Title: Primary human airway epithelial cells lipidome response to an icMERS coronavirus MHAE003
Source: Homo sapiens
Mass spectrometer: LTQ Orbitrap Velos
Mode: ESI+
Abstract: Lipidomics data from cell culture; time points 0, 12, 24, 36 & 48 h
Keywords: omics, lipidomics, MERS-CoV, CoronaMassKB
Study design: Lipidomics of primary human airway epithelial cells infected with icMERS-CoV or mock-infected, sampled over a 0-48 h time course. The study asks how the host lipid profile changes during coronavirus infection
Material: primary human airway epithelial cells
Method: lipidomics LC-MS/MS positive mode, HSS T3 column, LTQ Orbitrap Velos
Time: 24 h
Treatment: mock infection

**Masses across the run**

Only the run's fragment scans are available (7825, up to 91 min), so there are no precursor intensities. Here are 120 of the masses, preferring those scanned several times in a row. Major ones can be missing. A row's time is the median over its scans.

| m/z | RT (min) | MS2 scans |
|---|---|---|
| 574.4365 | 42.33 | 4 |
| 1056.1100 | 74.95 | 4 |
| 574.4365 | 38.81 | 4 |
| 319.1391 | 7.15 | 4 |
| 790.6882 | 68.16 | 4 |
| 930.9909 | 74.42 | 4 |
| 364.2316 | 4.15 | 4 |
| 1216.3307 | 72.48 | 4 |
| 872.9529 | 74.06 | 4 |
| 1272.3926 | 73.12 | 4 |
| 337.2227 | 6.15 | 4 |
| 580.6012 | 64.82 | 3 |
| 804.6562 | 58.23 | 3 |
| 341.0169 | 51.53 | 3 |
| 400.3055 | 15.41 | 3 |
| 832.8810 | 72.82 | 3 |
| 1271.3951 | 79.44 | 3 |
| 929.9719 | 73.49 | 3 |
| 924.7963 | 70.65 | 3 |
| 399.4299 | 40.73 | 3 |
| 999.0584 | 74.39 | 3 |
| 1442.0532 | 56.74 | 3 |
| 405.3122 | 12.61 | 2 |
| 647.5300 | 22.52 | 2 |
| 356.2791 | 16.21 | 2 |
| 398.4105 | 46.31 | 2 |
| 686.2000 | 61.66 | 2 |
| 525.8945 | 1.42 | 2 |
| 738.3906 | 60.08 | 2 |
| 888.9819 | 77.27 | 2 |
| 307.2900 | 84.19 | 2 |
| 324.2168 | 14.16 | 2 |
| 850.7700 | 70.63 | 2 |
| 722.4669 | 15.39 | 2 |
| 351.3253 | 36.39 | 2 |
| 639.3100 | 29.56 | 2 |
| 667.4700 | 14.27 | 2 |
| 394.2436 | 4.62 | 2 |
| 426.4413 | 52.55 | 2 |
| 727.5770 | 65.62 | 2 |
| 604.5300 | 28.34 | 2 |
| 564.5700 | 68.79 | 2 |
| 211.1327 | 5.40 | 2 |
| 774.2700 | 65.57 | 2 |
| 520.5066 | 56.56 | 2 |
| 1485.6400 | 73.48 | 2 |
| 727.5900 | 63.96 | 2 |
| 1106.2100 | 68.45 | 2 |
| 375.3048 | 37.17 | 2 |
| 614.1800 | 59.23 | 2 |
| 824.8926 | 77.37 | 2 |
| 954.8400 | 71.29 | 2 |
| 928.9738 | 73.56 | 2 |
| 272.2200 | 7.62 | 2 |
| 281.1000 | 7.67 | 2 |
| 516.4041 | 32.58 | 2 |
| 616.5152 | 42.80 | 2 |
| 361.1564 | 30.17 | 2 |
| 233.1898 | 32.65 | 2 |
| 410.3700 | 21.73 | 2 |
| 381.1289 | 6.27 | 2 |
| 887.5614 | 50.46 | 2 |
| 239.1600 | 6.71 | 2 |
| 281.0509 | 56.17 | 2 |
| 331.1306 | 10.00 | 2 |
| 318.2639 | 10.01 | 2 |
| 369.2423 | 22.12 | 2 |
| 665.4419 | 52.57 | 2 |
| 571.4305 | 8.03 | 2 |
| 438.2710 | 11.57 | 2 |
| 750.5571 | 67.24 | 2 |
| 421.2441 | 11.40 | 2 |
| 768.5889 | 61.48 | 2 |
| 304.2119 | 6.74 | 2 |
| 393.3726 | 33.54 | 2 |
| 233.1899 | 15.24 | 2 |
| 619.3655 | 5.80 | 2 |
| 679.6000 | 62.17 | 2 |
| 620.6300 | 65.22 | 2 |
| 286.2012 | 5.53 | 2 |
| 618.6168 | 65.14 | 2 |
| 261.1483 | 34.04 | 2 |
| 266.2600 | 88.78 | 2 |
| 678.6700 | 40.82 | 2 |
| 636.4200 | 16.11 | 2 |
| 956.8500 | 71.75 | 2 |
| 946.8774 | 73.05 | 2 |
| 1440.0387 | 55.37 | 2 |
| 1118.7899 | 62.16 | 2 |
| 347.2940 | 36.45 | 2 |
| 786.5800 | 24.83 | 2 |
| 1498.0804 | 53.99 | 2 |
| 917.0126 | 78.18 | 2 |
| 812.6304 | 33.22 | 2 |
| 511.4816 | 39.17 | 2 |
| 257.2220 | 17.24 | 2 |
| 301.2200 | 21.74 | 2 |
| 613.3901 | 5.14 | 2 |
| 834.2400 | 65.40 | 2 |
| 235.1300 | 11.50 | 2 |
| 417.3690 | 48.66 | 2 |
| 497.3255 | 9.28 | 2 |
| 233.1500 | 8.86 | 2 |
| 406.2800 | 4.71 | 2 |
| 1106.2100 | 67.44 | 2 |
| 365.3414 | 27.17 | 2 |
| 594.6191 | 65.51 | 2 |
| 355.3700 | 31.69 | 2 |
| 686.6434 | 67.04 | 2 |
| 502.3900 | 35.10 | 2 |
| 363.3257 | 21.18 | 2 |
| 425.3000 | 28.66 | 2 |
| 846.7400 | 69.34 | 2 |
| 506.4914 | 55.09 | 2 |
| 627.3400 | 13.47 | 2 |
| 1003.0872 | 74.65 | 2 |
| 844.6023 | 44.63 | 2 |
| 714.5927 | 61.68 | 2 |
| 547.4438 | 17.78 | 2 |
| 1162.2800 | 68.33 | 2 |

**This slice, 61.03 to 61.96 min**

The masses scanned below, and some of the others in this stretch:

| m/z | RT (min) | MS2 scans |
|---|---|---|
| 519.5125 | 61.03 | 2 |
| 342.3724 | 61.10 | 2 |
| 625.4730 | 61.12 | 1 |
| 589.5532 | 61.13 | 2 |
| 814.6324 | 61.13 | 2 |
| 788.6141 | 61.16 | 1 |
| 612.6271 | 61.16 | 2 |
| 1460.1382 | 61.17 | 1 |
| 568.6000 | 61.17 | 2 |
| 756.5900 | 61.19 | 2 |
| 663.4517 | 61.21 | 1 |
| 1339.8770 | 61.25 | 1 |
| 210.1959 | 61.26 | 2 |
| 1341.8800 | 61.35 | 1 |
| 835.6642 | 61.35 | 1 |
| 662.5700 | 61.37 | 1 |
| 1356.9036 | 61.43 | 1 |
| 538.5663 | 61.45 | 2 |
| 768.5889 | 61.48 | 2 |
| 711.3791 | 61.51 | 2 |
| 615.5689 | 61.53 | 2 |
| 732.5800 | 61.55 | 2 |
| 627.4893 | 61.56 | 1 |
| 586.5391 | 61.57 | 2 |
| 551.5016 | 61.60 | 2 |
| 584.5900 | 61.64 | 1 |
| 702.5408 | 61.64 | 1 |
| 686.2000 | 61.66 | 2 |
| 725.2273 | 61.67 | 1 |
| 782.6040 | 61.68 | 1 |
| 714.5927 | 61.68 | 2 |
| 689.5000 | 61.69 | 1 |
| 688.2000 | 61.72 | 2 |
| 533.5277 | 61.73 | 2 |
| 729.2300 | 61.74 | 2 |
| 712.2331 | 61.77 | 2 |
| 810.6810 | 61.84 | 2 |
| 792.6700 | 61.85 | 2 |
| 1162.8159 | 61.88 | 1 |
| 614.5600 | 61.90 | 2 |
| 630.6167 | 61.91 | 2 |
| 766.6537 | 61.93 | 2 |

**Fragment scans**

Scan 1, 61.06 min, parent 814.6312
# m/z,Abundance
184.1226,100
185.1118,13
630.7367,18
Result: Best ion formula, uncertain: C46H89NO8P+. This scan alone may not settle the call. Much of the strong signal is not assigned to this ion.

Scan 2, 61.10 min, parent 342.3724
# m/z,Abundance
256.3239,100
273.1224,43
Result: Ion formula C22H48NO+; adduct and structure open. This scan alone may not settle the call. Much of the strong signal is not assigned to this ion.

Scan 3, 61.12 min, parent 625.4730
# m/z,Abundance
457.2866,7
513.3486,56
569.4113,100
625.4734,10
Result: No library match. Tentative formulas, best first: C40H66O3P+, score 0.12; C47H61+, score 0.08. Mass differences fit C4H8 to 569.4113.

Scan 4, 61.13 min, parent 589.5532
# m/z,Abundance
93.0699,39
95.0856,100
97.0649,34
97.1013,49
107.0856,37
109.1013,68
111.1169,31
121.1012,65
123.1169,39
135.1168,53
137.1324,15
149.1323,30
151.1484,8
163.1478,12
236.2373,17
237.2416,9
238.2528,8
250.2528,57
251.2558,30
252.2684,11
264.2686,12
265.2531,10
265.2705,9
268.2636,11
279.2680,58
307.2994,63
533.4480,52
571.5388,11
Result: Likely formula C39H72O3 ([M+H]+, ion C39H73O3+). Estimated probability 0.87.
Peak assignments:
  93.0699: C7H9+
  95.0856: C7H11+
  97.0649: C6H9O+
  97.1013: C7H13+
  107.0856: C8H11+
  109.1013: C8H13+
  111.1169: C8H15+
  121.1012: C9H13+
  123.1169: C9H15+
  135.1168: C10H15+
  137.1324: C10H17+
  149.1323: C11H17+
  151.1484: C11H19+
  163.1478: C12H19+
  265.2531: C18H33O+
  279.2680: C19H35O+
  307.2994: C21H39O+

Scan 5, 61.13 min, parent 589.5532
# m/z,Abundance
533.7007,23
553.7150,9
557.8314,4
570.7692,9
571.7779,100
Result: Ion formula C39H73O3+; adduct and structure open. This scan alone may not settle the call. Much of the strong signal is not assigned to this ion.

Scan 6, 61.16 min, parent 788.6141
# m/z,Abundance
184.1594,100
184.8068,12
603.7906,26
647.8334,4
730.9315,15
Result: Best ion formula, uncertain: C44H87NO8P+. This scan alone may not settle the call. Much of the strong signal is not assigned to this ion.

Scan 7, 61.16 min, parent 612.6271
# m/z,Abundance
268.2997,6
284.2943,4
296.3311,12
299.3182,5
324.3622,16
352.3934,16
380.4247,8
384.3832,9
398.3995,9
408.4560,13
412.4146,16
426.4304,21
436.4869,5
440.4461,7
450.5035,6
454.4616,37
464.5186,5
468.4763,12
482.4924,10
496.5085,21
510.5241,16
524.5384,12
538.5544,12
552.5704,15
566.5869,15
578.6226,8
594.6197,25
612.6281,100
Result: Level 4: C39H81NO3 | [M+H]+.
Peak assignments:
  268.2997: C18H38N+
  284.2943: C18H38NO+
  296.3311: C20H42N+
  324.3622: C22H46N+
  352.3934: C24H50N+
  380.4247: C26H54N+
  384.3832: C24H50NO2+
  398.3995: C25H52NO2+
  408.4560: C28H58N+
  412.4146: C26H54NO2+
  426.4304: C27H56NO2+
  436.4869: C30H62N+
  440.4461: C28H58NO2+
  450.5035: C31H64N+
  454.4616: C29H60NO2+
  464.5186: C32H66N+
  468.4763: C30H62NO2+
  482.4924: C31H64NO2+
  496.5085: C32H66NO2+
  510.5241: C33H68NO2+
  524.5384: C34H70NO2+ loss of C5H12O
  538.5544: C35H72NO2+ loss of C4H10O
  552.5704: C36H74NO2+ loss of C3H8O
  566.5869: C37H76NO2+ loss of C2H6O
  594.6197: C39H80NO2+ loss of H2O
  612.6281: C39H82NO3+ precursor

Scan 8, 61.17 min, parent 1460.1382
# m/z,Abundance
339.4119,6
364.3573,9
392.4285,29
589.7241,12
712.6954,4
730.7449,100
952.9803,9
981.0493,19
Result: Best ion formula, uncertain: C82H161N2O14P2+. This ion alone may not settle the call. Much of the strong signal is not assigned to this ion.

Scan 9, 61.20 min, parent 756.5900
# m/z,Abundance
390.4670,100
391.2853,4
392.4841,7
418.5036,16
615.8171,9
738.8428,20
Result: Ion formula C43H83NO7P+; adduct and structure open. This scan alone may not settle the call. Much of the strong signal is not assigned to this ion.

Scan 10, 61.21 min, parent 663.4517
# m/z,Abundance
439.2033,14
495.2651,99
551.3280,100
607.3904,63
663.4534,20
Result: [M+H]+ of C42H63O4P, probably Tris(2,4-di-tert-butylphenyl)phosphate, CC(C)(C)c1ccc(OP(=O)(Oc2ccc(C(C)(C)C)cc2C(C)(C)C)Oc2ccc(C(C)(C)C)cc2C(C)(C)C)c(C(C)(C)C)c1. Estimated probability 0.80.
Peak assignments:
  439.2033: C26H32O4P+
  495.2651: C30H40O4P+
  551.3280: C34H48O4P+
  607.3904: C38H56O4P+ loss of C4H8
  663.4534: C42H64O4P+ precursor
Structure candidates for C42H63O4P [M+H]+, most likely first:
  Tris(2,4-di-tert-butylphenyl)phosphate, CC(C)(C)c1ccc(OP(=O)(Oc2ccc(C(C)(C)C)cc2C(C)(C)C)Oc2ccc(C(C)(C)C)cc2C(C)(C)C)c(C(C)(C)C)c1: 0.80
  tris(3,5-ditert-butylphenyl) phosphate, CC(C)(C)c1cc(OP(=O)(Oc2cc(C(C)(C)C)cc(C(C)(C)C)c2)Oc2cc(C(C)(C)C)cc(C(C)(C)C)c2)cc(C(C)(C)C)c1: 0.04
  something else: 0.16

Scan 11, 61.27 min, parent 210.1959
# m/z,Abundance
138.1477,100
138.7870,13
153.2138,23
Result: Ion formula C12H24N3+; adduct and structure open. This scan alone may not settle the call. Much of the strong signal is not assigned to this ion.

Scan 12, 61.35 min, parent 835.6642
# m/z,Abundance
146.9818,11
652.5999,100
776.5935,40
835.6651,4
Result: [M+Na]+ of SM 42:2;O2, C47H93N2O6P. Estimated probability 0.95.
Peak assignments:
  146.9818: C2H5NaO4P+
  776.5935: C44H84NNaO6P+ loss of C3H9N
  835.6651: C47H93N2NaO6P+ precursor

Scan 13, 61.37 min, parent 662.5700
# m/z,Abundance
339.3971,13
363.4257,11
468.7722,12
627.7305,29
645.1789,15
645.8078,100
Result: Ion formula C41H76NO5+; adduct and structure open. This scan alone may not settle the call. Much of the strong signal is not assigned to this ion.

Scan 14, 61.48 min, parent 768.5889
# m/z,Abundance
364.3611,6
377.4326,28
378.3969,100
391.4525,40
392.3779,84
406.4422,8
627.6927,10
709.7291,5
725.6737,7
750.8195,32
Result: Best ion formula, uncertain: C44H83NO7P+. Much of the strong signal is not assigned to this ion.

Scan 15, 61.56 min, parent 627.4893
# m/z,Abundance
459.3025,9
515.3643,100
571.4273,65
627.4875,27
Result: Likely formula C40H67O3P ([M+H]+, ion C40H68O3P+). Estimated probability 0.97.
Peak assignments:
  459.3025: C28H44O3P+
  515.3643: C32H52O3P+
  571.4273: C36H60O3P+ loss of C4H8
  627.4875: C40H68O3P+ precursor

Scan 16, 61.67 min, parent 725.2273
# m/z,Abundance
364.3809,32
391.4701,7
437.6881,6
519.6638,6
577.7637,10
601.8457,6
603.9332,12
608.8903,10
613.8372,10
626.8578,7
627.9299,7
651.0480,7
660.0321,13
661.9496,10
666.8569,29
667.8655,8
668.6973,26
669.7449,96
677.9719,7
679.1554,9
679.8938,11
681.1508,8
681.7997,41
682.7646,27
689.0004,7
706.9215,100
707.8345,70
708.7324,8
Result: Best ion formula, uncertain: C33H41O18+. Much of the strong signal is not assigned to this ion.

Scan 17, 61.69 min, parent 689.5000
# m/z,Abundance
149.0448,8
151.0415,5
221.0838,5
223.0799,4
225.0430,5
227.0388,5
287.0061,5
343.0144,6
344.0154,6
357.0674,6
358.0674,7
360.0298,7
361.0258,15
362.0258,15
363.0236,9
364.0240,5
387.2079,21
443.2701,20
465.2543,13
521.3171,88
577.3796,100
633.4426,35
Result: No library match. Tentative formulas, best first: C40H70N2O5P+, score 0.10.

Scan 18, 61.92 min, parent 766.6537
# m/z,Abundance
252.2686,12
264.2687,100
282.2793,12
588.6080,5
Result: Likely formula C46H89NO8 ([M+H-H2O]+, ion C46H88NO7+). Estimated probability 0.99.
Peak assignments:
  252.2686: C17H34N+
  264.2687: C18H34N+
  282.2793: C18H36NO+
  588.6080: C40H78NO+

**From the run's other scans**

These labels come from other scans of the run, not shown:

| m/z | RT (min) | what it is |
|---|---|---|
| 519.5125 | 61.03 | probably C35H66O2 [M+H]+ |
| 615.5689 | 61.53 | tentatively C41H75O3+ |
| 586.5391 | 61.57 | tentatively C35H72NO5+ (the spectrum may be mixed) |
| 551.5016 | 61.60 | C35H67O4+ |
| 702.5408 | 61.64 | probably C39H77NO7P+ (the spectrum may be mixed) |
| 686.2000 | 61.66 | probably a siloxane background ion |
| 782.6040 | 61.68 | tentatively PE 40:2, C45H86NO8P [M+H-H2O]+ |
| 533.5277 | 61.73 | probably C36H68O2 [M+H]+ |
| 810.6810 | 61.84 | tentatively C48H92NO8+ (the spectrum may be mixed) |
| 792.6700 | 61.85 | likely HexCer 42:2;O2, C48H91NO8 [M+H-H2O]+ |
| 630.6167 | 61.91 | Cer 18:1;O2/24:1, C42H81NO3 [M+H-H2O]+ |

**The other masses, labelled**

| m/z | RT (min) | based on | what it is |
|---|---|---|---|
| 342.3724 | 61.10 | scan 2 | probably C22H48NO+ (the spectrum may be mixed) |
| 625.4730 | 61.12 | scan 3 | unknown |
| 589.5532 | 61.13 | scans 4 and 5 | probably C39H72O3 [M+H]+ |
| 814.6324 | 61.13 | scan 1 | tentatively C46H89NO8P+ (the spectrum may be mixed) |
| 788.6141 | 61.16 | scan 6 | tentatively C44H87NO8P+ (the spectrum may be mixed) |
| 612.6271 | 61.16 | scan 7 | probably C39H81NO3 [M+H]+ |
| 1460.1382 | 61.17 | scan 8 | tentatively C82H161N2O14P2+ (the spectrum may be mixed) |
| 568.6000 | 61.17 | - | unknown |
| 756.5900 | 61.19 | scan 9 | probably C43H83NO7P+ (the spectrum may be mixed) |
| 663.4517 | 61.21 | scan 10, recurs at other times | likely Tris(2,4-di-tert-butylphenyl)phosphate, C42H63O4P [M+H]+, usually a lab contaminant (perhaps background, or a peak's tail) |
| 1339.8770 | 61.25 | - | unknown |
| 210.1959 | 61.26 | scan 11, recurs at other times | probably C12H24N3+ (the spectrum may be mixed) (perhaps background, or a peak's tail) |
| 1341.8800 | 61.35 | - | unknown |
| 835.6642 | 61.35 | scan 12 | SM 42:2;O2, C47H93N2O6P [M+Na]+ |
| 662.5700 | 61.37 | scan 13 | probably C41H76NO5+ (the spectrum may be mixed) |
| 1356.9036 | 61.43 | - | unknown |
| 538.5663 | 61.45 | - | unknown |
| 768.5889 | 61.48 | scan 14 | tentatively C44H83NO7P+ (the spectrum may be mixed) |
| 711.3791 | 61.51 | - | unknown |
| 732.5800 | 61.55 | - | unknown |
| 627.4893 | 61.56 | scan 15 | probably C40H67O3P [M+H]+ |
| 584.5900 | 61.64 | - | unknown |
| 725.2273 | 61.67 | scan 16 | tentatively C33H41O18+ (the spectrum may be mixed) |
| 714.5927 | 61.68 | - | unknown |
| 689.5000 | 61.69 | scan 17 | unknown |
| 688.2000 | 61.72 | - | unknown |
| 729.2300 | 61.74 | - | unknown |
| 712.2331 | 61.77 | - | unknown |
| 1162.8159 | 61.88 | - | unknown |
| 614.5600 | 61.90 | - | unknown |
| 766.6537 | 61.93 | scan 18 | probably C46H89NO8 [M+H-H2O]+ |